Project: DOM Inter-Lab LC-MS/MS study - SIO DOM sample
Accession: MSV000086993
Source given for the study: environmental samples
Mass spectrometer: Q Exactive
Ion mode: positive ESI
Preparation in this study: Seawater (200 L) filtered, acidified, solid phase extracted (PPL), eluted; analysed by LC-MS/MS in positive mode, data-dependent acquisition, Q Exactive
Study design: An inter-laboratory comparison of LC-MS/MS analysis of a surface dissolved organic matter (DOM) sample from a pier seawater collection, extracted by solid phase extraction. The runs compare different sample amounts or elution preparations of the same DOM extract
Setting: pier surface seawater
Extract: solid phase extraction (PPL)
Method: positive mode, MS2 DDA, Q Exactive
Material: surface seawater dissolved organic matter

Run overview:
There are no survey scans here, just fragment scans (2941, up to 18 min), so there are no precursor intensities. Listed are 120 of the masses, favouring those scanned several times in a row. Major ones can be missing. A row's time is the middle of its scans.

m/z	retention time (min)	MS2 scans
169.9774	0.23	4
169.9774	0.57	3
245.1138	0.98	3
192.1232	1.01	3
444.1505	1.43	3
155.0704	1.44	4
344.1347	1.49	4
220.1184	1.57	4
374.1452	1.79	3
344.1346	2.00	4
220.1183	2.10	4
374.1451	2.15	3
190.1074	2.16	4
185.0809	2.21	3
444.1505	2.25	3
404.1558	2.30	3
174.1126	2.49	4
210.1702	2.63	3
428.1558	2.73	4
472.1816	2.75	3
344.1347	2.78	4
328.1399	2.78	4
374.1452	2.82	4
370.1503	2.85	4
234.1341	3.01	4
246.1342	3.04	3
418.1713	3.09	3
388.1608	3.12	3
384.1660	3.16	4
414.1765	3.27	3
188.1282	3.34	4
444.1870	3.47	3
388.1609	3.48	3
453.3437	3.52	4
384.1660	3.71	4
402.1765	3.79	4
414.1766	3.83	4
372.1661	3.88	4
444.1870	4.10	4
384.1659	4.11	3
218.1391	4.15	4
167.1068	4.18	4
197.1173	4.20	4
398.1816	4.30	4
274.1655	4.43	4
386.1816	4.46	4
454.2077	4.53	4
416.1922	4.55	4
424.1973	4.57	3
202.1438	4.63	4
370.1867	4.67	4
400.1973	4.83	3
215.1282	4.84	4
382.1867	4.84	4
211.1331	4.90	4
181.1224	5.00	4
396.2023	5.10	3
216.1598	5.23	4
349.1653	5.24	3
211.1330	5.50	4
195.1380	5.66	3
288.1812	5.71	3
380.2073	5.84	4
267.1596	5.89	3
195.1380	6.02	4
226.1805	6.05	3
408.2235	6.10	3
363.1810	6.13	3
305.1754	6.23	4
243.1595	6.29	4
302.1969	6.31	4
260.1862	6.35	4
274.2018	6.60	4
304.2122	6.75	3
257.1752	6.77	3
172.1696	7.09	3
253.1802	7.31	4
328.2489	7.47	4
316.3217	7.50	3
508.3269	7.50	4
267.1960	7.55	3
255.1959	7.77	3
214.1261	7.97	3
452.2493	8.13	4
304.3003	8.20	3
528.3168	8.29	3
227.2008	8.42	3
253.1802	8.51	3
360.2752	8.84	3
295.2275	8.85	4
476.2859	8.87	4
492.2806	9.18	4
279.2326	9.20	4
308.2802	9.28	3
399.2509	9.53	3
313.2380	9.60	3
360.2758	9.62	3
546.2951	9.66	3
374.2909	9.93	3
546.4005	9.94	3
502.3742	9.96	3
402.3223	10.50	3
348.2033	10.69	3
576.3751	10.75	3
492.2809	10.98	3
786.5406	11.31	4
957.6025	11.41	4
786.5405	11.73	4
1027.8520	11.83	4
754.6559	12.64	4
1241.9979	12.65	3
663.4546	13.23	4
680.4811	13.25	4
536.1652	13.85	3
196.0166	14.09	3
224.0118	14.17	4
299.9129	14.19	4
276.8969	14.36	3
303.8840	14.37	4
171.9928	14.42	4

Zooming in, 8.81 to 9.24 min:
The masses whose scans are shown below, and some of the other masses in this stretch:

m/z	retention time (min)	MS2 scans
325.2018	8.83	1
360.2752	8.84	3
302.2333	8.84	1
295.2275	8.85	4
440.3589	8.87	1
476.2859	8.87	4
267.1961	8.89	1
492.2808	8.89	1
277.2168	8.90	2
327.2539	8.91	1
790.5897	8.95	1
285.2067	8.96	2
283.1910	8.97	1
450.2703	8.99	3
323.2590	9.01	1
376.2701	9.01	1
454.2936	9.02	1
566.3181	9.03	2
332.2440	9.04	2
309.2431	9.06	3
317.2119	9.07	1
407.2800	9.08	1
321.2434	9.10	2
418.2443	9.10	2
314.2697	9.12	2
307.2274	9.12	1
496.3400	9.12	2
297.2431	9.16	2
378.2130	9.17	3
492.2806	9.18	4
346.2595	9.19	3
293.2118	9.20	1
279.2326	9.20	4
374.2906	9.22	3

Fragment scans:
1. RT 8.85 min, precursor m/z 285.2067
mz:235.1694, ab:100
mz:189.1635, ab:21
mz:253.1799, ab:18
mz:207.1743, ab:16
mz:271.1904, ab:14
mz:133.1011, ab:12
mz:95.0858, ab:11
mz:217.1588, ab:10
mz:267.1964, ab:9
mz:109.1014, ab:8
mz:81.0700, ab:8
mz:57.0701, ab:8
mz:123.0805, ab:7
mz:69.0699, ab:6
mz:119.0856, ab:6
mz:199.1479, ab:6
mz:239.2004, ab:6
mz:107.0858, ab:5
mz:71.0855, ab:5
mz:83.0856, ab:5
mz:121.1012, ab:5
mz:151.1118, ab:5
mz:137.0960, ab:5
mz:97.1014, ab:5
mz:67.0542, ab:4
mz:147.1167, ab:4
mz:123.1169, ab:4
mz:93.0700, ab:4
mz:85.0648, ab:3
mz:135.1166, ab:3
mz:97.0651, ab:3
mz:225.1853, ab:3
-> C16H29O4+; most likely C16H28O4 as [M+H]+. No structure assigned.
Fragment ions:
271.1904 = C15H27O4+ loss of CH2
267.1964 = C16H27O3+ loss of H2O
253.1799 = C15H25O3+ loss of CH4O
239.2004 = C15H27O2+ loss of CH2O2
235.1694 = C15H23O2+
217.1588 = C15H21O+
207.1743 = C14H23O+ loss of C2H6O3
199.1479 = C15H19+
189.1635 = C14H21+
151.1118 = C10H15O+ loss of C6H14O3
147.1167 = C11H15+
137.0960 = C9H13O+ loss of C7H16O3
133.1011 = C10H13+
123.1169 = C9H15+ loss of C7H14O4
119.0856 = C9H11+
109.1014 = C8H13+ loss of C8H16O4
107.0858 = C8H11+ loss of C8H18O4
97.1014 = C7H13+ loss of C9H16O4
95.0858 = C7H11+ loss of C9H18O4
83.0856 = C6H11+
81.0700 = C6H9+
71.0855 = C5H11+
69.0699 = C5H9+
67.0542 = C5H7+
57.0701 = C4H9+

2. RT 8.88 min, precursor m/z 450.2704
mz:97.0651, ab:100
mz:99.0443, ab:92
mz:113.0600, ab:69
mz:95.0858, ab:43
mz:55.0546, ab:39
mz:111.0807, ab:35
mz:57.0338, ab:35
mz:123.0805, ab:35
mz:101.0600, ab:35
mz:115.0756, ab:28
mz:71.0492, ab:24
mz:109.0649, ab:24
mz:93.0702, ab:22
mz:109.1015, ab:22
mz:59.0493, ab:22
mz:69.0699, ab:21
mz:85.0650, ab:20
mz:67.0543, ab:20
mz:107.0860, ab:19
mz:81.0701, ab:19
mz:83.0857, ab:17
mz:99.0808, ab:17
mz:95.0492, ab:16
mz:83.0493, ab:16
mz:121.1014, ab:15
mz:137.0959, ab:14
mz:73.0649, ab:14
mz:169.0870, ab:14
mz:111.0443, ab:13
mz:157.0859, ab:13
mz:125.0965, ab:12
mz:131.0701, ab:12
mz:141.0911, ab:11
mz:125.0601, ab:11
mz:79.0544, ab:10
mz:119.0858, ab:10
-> C21H40NO9+; most likely C21H36O9 as [M+NH4]+. No structure assigned.
Fragment ions:
169.0870 = C9H13O3+
157.0859 = C8H13O3+
141.0911 = C8H13O2+
137.0959 = C9H13O+
131.0701 = C6H11O3+
125.0965 = C8H13O+
125.0601 = C7H9O2+
119.0858 = C9H11+
115.0756 = C6H11O2+
113.0600 = C6H9O2+
111.0807 = C7H11O+
111.0443 = C6H7O2+
109.1015 = C8H13+
109.0649 = C7H9O+
107.0860 = C8H11+
101.0600 = C5H9O2+
99.0808 = C6H11O+
99.0443 = C5H7O2+
97.0651 = C6H9O+
95.0858 = C7H11+
95.0492 = C6H7O+
93.0702 = C7H9+
85.0650 = C5H9O+
83.0857 = C6H11+
83.0493 = C5H7O+
81.0701 = C6H9+
79.0544 = C6H7+
73.0649 = C4H9O+
71.0492 = C4H7O+
69.0699 = C5H9+
67.0543 = C5H7+
59.0493 = C3H7O+
57.0338 = C3H5O+
55.0546 = C4H7+

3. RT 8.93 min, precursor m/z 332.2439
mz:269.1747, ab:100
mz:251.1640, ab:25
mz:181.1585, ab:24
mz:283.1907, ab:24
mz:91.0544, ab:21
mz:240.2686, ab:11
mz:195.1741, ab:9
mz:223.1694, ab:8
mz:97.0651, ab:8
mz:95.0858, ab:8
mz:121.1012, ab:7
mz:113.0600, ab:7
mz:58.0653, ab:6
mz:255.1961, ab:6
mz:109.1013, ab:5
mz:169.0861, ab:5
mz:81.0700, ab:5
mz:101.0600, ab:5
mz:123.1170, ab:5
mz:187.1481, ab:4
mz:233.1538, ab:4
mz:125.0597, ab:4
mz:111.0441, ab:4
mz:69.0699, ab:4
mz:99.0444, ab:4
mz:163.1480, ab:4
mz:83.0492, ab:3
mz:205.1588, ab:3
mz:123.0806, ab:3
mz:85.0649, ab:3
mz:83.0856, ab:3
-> Composition C17H34NO5+; not identified further.
Fragment ions:
283.1907 = C16H27O4+
269.1747 = C15H25O4+
255.1961 = C15H27O3+ loss of C2H7NO2
251.1640 = C15H23O3+
233.1538 = C15H21O2+
223.1694 = C14H23O2+
195.1741 = C13H23O+ loss of C4H11NO4
187.1481 = C14H19+
181.1585 = C12H21O+ loss of C5H13NO4
169.0861 = C9H13O3+
123.1170 = C9H15+
113.0600 = C6H9O2+
109.1013 = C8H13+
101.0600 = C5H9O2+
97.0651 = C6H9O+
95.0858 = C7H11+
91.0544 = C7H7+
81.0700 = C6H9+

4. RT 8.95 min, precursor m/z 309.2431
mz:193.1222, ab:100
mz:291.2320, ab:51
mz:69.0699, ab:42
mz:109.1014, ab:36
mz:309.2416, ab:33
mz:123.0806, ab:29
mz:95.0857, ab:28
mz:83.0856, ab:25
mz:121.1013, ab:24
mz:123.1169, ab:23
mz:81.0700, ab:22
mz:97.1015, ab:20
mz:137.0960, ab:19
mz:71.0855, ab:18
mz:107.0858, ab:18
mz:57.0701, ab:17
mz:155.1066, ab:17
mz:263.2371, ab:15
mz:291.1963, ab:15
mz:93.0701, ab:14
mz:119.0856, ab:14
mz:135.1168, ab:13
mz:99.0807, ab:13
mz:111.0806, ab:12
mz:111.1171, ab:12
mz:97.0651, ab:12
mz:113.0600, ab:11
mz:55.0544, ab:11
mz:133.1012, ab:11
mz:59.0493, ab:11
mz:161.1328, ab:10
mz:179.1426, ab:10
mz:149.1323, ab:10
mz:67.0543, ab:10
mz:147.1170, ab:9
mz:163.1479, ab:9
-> Composition C19H33O3+; not identified further.
Fragment ions:
309.2416 = precursor
291.2320 = C19H31O2+ loss of H2O
263.2371 = C18H31O+ loss of CH2O2
193.1222 = C12H17O2+ loss of C7H16O
179.1426 = C12H19O+ loss of C7H14O2
163.1479 = C12H19+ loss of C7H14O3
161.1328 = C12H17+ loss of C7H16O3
155.1066 = C9H15O2+ loss of C10H18O
149.1323 = C11H17+ loss of C8H16O3
147.1170 = C11H15+ loss of C8H18O3
137.0960 = C9H13O+ loss of C10H20O2
135.1168 = C10H15+ loss of C9H18O3
133.1012 = C10H13+ loss of C9H20O3
123.1169 = C9H15+ loss of C10H18O3
119.0856 = C9H11+ loss of C10H22O3
113.0600 = C6H9O2+ loss of C13H24O
111.1171 = C8H15+ loss of C11H18O3
111.0806 = C7H11O+ loss of C12H22O2
109.1014 = C8H13+
107.0858 = C8H11+
99.0807 = C6H11O+
97.1015 = C7H13+
97.0651 = C6H9O+
95.0857 = C7H11+
93.0701 = C7H9+
83.0856 = C6H11+
81.0700 = C6H9+
71.0855 = C5H11+
69.0699 = C5H9+
67.0543 = C5H7+
59.0493 = C3H7O+
57.0701 = C4H9+
55.0544 = C4H7+

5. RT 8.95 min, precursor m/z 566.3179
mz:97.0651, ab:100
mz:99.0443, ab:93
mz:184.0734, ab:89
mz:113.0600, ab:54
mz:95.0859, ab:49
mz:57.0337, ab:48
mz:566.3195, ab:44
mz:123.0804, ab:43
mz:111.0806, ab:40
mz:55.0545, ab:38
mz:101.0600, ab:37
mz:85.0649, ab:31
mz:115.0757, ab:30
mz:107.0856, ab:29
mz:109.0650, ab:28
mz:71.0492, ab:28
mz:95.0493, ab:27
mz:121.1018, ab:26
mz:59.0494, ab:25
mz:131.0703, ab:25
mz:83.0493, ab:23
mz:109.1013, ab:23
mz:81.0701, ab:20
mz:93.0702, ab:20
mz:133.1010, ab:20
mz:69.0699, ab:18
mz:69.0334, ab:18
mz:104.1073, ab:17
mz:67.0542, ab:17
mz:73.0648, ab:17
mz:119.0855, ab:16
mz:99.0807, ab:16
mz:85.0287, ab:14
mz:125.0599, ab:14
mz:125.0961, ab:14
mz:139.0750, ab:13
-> Low-mass fragments fit 133.1010 C10H13+, 131.0703 C6H11O3+, 125.0961 C8H13O+, 125.0599 C7H9O2+, 119.0855 C9H11+, 115.0757 C6H11O2+, 113.0600 C6H9O2+, 111.0806 C7H11O+, 109.1013 C8H13+, 109.0650 C7H9O+, 107.0856 C8H11+, 104.1073 C5H14NO+, 101.0600 C5H9O2+, 99.0807 C6H11O+, 99.0443 C5H7O2+, 97.0651 C6H9O+, 95.0859 C7H11+, 95.0493 C6H7O+, 93.0702 C7H9+, 85.0649 C5H9O+, 85.0287 C4H5O2+, 83.0493 C5H7O+, 81.0701 C6H9+, 73.0648 C4H9O+, 71.0492 C4H7O+, 69.0699 C5H9+, 69.0334 C4H5O+, 67.0542 C5H7+, 59.0494 C3H7O+, 57.0337 C3H5O+, 55.0545 C4H7+. Often a marker: 104.1073 (choline); isomers are possible. No formula scored well. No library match.

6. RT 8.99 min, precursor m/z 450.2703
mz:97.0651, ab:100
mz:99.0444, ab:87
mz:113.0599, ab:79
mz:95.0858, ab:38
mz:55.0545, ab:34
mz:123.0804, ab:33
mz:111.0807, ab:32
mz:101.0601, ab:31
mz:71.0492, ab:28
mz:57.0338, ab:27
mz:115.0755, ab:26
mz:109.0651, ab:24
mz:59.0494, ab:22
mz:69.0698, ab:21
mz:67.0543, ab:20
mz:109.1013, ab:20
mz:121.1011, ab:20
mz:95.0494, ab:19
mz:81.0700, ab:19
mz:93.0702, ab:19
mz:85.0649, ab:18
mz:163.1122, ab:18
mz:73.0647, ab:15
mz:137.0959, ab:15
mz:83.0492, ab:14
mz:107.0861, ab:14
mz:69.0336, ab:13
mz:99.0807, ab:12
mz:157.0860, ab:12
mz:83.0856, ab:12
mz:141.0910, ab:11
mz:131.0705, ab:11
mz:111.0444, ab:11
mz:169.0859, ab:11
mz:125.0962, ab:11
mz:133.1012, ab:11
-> C21H40NO9+; most likely C21H36O9 as [M+NH4]+. No structure assigned.
Fragment ions:
169.0859 = C9H13O3+
163.1122 = C11H15O+
157.0860 = C8H13O3+
141.0910 = C8H13O2+
137.0959 = C9H13O+
133.1012 = C10H13+
131.0705 = C6H11O3+
125.0962 = C8H13O+
115.0755 = C6H11O2+
113.0599 = C6H9O2+
111.0807 = C7H11O+
111.0444 = C6H7O2+
109.1013 = C8H13+
109.0651 = C7H9O+
107.0861 = C8H11+
101.0601 = C5H9O2+
99.0807 = C6H11O+
99.0444 = C5H7O2+
97.0651 = C6H9O+
95.0858 = C7H11+
95.0494 = C6H7O+
93.0702 = C7H9+
85.0649 = C5H9O+
83.0856 = C6H11+
83.0492 = C5H7O+
81.0700 = C6H9+
73.0647 = C4H9O+
71.0492 = C4H7O+
69.0698 = C5H9+
69.0336 = C4H5O+
67.0543 = C5H7+
59.0494 = C3H7O+
57.0338 = C3H5O+
55.0545 = C4H7+

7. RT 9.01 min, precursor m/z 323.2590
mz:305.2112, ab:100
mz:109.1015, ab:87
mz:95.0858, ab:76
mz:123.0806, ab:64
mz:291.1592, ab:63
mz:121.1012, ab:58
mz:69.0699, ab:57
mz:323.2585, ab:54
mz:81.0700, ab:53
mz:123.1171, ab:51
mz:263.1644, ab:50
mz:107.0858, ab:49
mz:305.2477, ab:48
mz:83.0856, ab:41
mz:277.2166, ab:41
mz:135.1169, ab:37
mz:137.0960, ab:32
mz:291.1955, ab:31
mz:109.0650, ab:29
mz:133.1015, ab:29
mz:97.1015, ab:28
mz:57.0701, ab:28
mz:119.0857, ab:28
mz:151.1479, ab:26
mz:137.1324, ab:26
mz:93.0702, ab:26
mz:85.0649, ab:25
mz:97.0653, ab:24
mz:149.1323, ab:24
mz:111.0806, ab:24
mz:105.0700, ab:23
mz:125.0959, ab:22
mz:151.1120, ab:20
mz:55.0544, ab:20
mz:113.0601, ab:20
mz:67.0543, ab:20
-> Composition C20H35O3+; not identified further.
Fragment ions:
323.2585 = precursor
305.2477 = C20H33O2+ loss of H2O
277.2166 = C18H29O2+ loss of C2H6O
151.1479 = C11H19+ loss of C9H16O3
151.1120 = C10H15O+ loss of C10H20O2
149.1323 = C11H17+ loss of C9H18O3
137.1324 = C10H17+ loss of C10H18O3
137.0960 = C9H13O+ loss of C11H22O2
135.1169 = C10H15+ loss of C10H20O3
133.1015 = C10H13+ loss of C10H22O3
125.0959 = C8H13O+ loss of C12H22O2
123.1171 = C9H15+
119.0857 = C9H11+
113.0601 = C6H9O2+
111.0806 = C7H11O+
109.1015 = C8H13+
109.0650 = C7H9O+
107.0858 = C8H11+
105.0700 = C8H9+
97.1015 = C7H13+
97.0653 = C6H9O+
95.0858 = C7H11+
93.0702 = C7H9+
85.0649 = C5H9O+
83.0856 = C6H11+
81.0700 = C6H9+
69.0699 = C5H9+
67.0543 = C5H7+
57.0701 = C4H9+
55.0544 = C4H7+

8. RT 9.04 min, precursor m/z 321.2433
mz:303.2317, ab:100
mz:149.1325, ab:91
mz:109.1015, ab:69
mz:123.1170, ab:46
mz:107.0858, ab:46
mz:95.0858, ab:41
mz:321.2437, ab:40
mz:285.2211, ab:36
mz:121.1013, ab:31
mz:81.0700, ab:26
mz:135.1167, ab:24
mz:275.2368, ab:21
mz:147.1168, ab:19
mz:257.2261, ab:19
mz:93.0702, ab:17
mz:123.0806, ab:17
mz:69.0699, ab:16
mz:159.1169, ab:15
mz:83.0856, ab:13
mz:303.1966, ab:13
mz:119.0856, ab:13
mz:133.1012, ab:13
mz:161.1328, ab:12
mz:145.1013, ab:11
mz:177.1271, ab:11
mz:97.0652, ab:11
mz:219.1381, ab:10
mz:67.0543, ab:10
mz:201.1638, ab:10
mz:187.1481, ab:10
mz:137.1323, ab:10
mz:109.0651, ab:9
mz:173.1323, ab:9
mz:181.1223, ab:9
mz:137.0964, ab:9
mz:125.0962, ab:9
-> C20H33O3+; most likely C20H32O3 as [M+H]+. No structure assigned. Likely class: Prenol lipids.
Fragment ions:
321.2437 = precursor
303.2317 = C20H31O2+ loss of H2O
285.2211 = C20H29O+ loss of 2 H2O
275.2368 = C19H31O+ loss of CH2O2
257.2261 = C19H29+ loss of CH2O2 + H2O
219.1381 = C14H19O2+ loss of C6H14O
201.1638 = C15H21+ loss of C5H12O3
187.1481 = C14H19+ loss of C6H14O3
181.1223 = C11H17O2+ loss of C9H16O
177.1271 = C12H17O+ loss of C8H16O2
173.1323 = C13H17+ loss of C7H16O3
161.1328 = C12H17+ loss of C8H16O3
159.1169 = C12H15+ loss of C8H18O3
149.1325 = C11H17+ loss of C9H16O3
147.1168 = C11H15+ loss of C9H18O3
145.1013 = C11H13+ loss of C9H20O3
137.1323 = C10H17+ loss of C10H16O3
137.0964 = C9H13O+ loss of C11H20O2
135.1167 = C10H15+ loss of C10H18O3
133.1012 = C10H13+ loss of C10H20O3
125.0962 = C8H13O+ loss of C12H20O2
123.1170 = C9H15+ loss of C11H18O3
119.0856 = C9H11+
109.1015 = C8H13+
109.0651 = C7H9O+
107.0858 = C8H11+
97.0652 = C6H9O+
95.0858 = C7H11+
93.0702 = C7H9+
83.0856 = C6H11+
81.0700 = C6H9+
69.0699 = C5H9+
67.0543 = C5H7+

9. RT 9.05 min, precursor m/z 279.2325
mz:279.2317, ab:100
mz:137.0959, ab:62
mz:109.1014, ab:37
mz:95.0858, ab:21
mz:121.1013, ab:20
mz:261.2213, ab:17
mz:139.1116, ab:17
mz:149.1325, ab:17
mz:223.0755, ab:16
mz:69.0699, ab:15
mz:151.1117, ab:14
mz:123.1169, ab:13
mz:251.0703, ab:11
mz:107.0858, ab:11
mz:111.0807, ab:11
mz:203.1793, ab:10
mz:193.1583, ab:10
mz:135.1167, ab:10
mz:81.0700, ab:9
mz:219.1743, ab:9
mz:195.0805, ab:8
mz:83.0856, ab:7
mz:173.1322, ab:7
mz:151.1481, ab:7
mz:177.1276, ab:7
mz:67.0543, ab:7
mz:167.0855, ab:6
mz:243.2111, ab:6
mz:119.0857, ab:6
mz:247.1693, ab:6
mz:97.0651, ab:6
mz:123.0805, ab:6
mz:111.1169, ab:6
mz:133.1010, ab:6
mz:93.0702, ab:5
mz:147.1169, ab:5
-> Composition C18H31O2+; not identified further.
Fragment ions:
279.2317 = precursor
261.2213 = C18H29O+ loss of H2O
243.2111 = C18H27+ loss of 2 H2O
219.1743 = C15H23O+ loss of C3H8O
203.1793 = C15H23+ loss of C3H8O2
193.1583 = C13H21O+ loss of C5H10O
177.1276 = C12H17O+ loss of C6H14O
151.1481 = C11H19+ loss of C7H12O2
151.1117 = C10H15O+ loss of C8H16O
149.1325 = C11H17+ loss of C7H14O2
147.1169 = C11H15+ loss of C7H16O2
139.1116 = C9H15O+ loss of C9H16O
137.0959 = C9H13O+ loss of C9H18O
135.1167 = C10H15+ loss of C8H16O2
133.1010 = C10H13+ loss of C8H18O2
123.1169 = C9H15+ loss of C9H16O2
119.0857 = C9H11+ loss of C9H20O2
111.1169 = C8H15+ loss of C10H16O2
111.0807 = C7H11O+ loss of C11H20O
109.1014 = C8H13+ loss of C10H18O2
107.0858 = C8H11+ loss of C10H20O2
97.0651 = C6H9O+ loss of C12H22O
95.0858 = C7H11+ loss of C11H20O2
93.0702 = C7H9+ loss of C11H22O2
83.0856 = C6H11+ loss of C12H20O2
81.0700 = C6H9+ loss of C12H22O2
69.0699 = C5H9+
67.0543 = C5H7+

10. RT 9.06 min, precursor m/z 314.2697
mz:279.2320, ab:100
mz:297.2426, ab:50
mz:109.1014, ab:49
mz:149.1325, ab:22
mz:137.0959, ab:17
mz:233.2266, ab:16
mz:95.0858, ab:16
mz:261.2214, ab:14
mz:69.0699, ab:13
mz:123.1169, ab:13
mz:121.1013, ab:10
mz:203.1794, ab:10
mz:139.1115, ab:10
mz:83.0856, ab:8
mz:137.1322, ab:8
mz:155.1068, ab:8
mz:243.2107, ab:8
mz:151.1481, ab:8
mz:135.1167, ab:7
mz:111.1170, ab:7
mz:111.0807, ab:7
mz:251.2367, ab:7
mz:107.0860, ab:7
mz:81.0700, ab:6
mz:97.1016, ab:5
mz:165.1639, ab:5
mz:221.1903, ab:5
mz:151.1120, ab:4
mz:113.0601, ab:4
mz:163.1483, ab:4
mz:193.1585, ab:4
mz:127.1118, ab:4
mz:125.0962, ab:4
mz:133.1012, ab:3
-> Composition C18H36NO3+; not identified further.
Fragment ions:
297.2426 = C18H33O3+ loss of NH3
279.2320 = C18H31O2+ loss of H2O + NH3
261.2214 = C18H29O+ loss of 2 H2O + NH3
251.2367 = C17H31O+ loss of CH5NO2
243.2107 = C18H27+
233.2266 = C17H29+
221.1903 = C15H25O+
203.1794 = C15H23+
165.1639 = C12H21+ loss of C6H15NO3
163.1483 = C12H19+
155.1068 = C9H15O2+ loss of C9H21NO
151.1481 = C11H19+ loss of C7H17NO3
151.1120 = C10H15O+
149.1325 = C11H17+
139.1115 = C9H15O+ loss of C9H21NO2
137.1322 = C10H17+ loss of C8H19NO3
137.0959 = C9H13O+
135.1167 = C10H15+
123.1169 = C9H15+ loss of C9H21NO3
113.0601 = C6H9O2+
111.1170 = C8H15+
111.0807 = C7H11O+
109.1014 = C8H13+
107.0860 = C8H11+
97.1016 = C7H13+
95.0858 = C7H11+
83.0856 = C6H11+
81.0700 = C6H9+
69.0699 = C5H9+

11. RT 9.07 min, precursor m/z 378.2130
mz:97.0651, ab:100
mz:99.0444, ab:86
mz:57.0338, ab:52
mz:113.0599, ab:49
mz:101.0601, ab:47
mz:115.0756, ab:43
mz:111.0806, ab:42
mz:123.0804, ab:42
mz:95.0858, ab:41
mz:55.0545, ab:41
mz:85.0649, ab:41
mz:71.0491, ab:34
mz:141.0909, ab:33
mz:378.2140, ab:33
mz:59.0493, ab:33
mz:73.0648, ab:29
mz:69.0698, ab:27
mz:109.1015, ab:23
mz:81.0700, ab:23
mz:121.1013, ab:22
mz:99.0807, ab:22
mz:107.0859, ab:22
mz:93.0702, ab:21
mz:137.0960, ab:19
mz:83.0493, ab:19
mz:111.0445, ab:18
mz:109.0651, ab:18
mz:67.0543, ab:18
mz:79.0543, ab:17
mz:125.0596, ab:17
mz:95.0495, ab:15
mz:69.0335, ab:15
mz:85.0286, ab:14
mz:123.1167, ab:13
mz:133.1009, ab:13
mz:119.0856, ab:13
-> Composition C17H32NO8+; not identified further.
Fragment ions:
378.2140 = precursor
141.0909 = C8H13O2+
137.0960 = C9H13O+
133.1009 = C10H13+
125.0596 = C7H9O2+
123.1167 = C9H15+
119.0856 = C9H11+
115.0756 = C6H11O2+
113.0599 = C6H9O2+
111.0806 = C7H11O+
111.0445 = C6H7O2+
109.1015 = C8H13+
109.0651 = C7H9O+
107.0859 = C8H11+
101.0601 = C5H9O2+
99.0807 = C6H11O+
99.0444 = C5H7O2+
97.0651 = C6H9O+
95.0858 = C7H11+
95.0495 = C6H7O+
93.0702 = C7H9+
85.0649 = C5H9O+
85.0286 = C4H5O2+
83.0493 = C5H7O+
81.0700 = C6H9+
79.0543 = C6H7+
73.0648 = C4H9O+
71.0491 = C4H7O+
69.0698 = C5H9+
69.0335 = C4H5O+
67.0543 = C5H7+
59.0493 = C3H7O+
57.0338 = C3H5O+
55.0545 = C4H7+
Possible structures for C17H28O8 [M+NH4]+ (probability):
C(OCC(COCC1CO1)(COCC1CO1)COCC1CO1)C1CO1 0.23
none of these 0.77

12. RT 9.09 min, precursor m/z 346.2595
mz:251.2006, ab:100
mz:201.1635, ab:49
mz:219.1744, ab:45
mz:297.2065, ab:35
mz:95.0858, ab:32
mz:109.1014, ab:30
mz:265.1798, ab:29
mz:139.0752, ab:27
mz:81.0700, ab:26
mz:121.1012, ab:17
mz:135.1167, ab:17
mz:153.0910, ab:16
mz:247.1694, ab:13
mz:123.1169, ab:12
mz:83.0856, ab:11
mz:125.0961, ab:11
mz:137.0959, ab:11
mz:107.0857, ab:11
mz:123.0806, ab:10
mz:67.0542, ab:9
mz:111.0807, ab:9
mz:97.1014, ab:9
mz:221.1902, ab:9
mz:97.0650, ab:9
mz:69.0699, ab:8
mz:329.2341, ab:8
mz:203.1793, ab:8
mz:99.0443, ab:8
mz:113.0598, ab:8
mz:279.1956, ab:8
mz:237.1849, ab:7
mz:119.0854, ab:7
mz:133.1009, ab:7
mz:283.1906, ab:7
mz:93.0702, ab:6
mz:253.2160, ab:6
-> Composition C18H36NO5+; not identified further.
Fragment ions:
297.2065 = C17H29O4+
283.1906 = C16H27O4+
279.1956 = C17H27O3+
265.1798 = C16H25O3+
253.2160 = C16H29O2+ loss of C2H7NO3
251.2006 = C16H27O2+
247.1694 = C16H23O2+
237.1849 = C15H25O2+
221.1902 = C15H25O+
219.1744 = C15H23O+
203.1793 = C15H23+
201.1635 = C15H21+
153.0910 = C9H13O2+
139.0752 = C8H11O2+
137.0959 = C9H13O+
135.1167 = C10H15+
133.1009 = C10H13+
125.0961 = C8H13O+
123.1169 = C9H15+
119.0854 = C9H11+
113.0598 = C6H9O2+
111.0807 = C7H11O+
109.1014 = C8H13+
107.0857 = C8H11+
99.0443 = C5H7O2+
97.1014 = C7H13+
97.0650 = C6H9O+
95.0858 = C7H11+
93.0702 = C7H9+
83.0856 = C6H11+
81.0700 = C6H9+
69.0699 = C5H9+
67.0542 = C5H7+

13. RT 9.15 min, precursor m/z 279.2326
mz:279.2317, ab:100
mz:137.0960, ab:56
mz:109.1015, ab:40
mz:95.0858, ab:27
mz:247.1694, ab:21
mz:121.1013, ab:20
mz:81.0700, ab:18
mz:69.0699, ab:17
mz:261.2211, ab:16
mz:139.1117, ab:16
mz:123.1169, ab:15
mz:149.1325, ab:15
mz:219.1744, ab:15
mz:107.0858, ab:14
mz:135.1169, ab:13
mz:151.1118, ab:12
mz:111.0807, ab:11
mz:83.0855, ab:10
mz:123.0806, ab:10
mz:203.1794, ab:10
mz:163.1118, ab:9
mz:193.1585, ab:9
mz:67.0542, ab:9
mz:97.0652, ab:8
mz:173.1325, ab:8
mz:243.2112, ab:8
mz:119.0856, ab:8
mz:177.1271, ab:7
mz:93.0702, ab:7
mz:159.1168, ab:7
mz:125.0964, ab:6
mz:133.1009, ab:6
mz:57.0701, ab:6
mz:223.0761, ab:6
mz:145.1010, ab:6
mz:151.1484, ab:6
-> Composition C18H31O2+; not identified further.
Fragment ions:
279.2317 = precursor
261.2211 = C18H29O+ loss of H2O
243.2112 = C18H27+ loss of 2 H2O
219.1744 = C15H23O+ loss of C3H8O
203.1794 = C15H23+ loss of C3H8O2
193.1585 = C13H21O+ loss of C5H10O
177.1271 = C12H17O+ loss of C6H14O
163.1118 = C11H15O+ loss of C7H16O
151.1484 = C11H19+ loss of C7H12O2
151.1118 = C10H15O+ loss of C8H16O
149.1325 = C11H17+ loss of C7H14O2
145.1010 = C11H13+
139.1117 = C9H15O+ loss of C9H16O
137.0960 = C9H13O+ loss of C9H18O
135.1169 = C10H15+ loss of C8H16O2
133.1009 = C10H13+ loss of C8H18O2
125.0964 = C8H13O+ loss of C10H18O
123.1169 = C9H15+ loss of C9H16O2
119.0856 = C9H11+ loss of C9H20O2
111.0807 = C7H11O+ loss of C11H20O
109.1015 = C8H13+ loss of C10H18O2
107.0858 = C8H11+ loss of C10H20O2
97.0652 = C6H9O+ loss of C12H22O
95.0858 = C7H11+ loss of C11H20O2
93.0702 = C7H9+ loss of C11H22O2
83.0855 = C6H11+ loss of C12H20O2
81.0700 = C6H9+ loss of C12H22O2
69.0699 = C5H9+
67.0542 = C5H7+
57.0701 = C4H9+

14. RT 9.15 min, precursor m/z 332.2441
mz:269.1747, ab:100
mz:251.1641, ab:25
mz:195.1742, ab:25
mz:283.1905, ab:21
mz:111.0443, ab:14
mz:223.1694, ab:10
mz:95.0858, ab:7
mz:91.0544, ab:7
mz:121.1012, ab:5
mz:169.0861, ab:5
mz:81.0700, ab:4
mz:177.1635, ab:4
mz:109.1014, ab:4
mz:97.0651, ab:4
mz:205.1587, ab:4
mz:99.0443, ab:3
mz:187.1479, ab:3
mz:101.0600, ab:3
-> Composition C17H34NO5+; not identified further.
Fragment ions:
283.1905 = C16H27O4+
269.1747 = C15H25O4+
251.1641 = C15H23O3+
223.1694 = C14H23O2+
195.1742 = C13H23O+ loss of C4H11NO4
177.1635 = C13H21+
169.0861 = C9H13O3+
111.0443 = C6H7O2+
109.1014 = C8H13+
95.0858 = C7H11+
91.0544 = C7H7+
81.0700 = C6H9+

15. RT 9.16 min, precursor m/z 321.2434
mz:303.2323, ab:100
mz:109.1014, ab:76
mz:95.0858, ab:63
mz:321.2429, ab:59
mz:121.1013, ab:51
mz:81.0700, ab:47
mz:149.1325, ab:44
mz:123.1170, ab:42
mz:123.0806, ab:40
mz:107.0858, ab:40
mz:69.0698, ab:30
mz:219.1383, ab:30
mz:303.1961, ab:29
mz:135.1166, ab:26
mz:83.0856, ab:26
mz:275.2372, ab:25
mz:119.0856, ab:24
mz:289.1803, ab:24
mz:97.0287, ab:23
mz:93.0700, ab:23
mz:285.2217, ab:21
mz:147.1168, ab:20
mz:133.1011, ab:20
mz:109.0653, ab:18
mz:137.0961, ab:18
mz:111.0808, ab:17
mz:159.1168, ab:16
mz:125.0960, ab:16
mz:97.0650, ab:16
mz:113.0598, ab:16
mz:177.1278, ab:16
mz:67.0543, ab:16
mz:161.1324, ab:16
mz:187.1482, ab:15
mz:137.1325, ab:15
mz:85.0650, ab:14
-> Composition C20H33O3+; not identified further.
Fragment ions:
321.2429 = precursor
303.2323 = C20H31O2+ loss of H2O
285.2217 = C20H29O+ loss of 2 H2O
275.2372 = C19H31O+ loss of CH2O2
219.1383 = C14H19O2+ loss of C6H14O
187.1482 = C14H19+ loss of C6H14O3
177.1278 = C12H17O+ loss of C8H16O2
161.1324 = C12H17+ loss of C8H16O3
159.1168 = C12H15+ loss of C8H18O3
149.1325 = C11H17+ loss of C9H16O3
147.1168 = C11H15+ loss of C9H18O3
137.1325 = C10H17+ loss of C10H16O3
137.0961 = C9H13O+ loss of C11H20O2
135.1166 = C10H15+ loss of C10H18O3
133.1011 = C10H13+ loss of C10H20O3
125.0960 = C8H13O+ loss of C12H20O2
123.1170 = C9H15+ loss of C11H18O3
119.0856 = C9H11+
113.0598 = C6H9O2+
111.0808 = C7H11O+
109.1014 = C8H13+
109.0653 = C7H9O+
107.0858 = C8H11+
97.0650 = C6H9O+
97.0287 = C5H5O2+
95.0858 = C7H11+
93.0700 = C7H9+
85.0650 = C5H9O+
83.0856 = C6H11+
81.0700 = C6H9+
69.0698 = C5H9+
67.0543 = C5H7+

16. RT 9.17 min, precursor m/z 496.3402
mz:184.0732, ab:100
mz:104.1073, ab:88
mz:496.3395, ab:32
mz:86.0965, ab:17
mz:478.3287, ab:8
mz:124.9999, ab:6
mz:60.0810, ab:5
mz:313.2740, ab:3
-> LPC 16:0, C24H50NO7P, [M+H]+; lysophosphatidylcholine by its class-specific fragments. The spectrum gives chain length, not branching or attachment site.
Fragment ions:
496.3395 = precursor
478.3287 = C24H49NO6P+ loss of H2O
184.0732 = C5H15NO4P+
124.9999 = C2H6O4P+
104.1073 = C5H14NO+
86.0965 = C5H12N+
60.0810 = C3H10N+

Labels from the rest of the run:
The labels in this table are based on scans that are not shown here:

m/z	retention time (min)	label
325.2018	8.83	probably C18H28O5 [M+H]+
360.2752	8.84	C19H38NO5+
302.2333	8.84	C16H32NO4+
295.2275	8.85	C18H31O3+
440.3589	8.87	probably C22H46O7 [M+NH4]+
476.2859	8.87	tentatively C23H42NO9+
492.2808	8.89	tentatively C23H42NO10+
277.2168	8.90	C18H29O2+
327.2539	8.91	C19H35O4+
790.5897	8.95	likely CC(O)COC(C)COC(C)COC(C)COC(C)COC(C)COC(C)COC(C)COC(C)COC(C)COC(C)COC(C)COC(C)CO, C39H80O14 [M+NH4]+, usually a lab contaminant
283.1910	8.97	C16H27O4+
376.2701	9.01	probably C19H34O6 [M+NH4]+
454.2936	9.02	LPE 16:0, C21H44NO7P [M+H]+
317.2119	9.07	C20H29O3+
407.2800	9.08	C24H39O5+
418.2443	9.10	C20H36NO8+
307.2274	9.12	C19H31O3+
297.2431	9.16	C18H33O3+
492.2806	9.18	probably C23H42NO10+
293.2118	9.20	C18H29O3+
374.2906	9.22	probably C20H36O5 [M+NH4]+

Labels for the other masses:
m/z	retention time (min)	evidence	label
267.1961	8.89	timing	probably [M+H-H2O]+ of the molecule that gives 285.2067 (C16H28O4)
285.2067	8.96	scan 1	probably C16H28O4 [M+H]+
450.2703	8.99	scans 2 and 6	probably C21H36O9 [M+NH4]+
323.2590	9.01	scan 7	C20H35O3+
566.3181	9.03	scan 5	unlabelled
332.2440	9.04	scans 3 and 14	C17H34NO5+
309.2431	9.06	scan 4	C19H33O3+
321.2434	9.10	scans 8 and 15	probably C20H32O3 [M+H]+
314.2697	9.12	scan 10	C18H36NO3+
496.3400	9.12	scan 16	LPC 16:0, C24H50NO7P [M+H]+
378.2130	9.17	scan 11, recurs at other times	C17H32NO8+ (perhaps background, or a peak's tail)
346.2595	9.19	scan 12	C18H36NO5+
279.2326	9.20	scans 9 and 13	C18H31O2+

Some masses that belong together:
- At 8.96 min, 2 masses probably come from one molecule, C16H28O4: 285.2067 [M+H]+ and 267.1961 [M+H-H2O]+.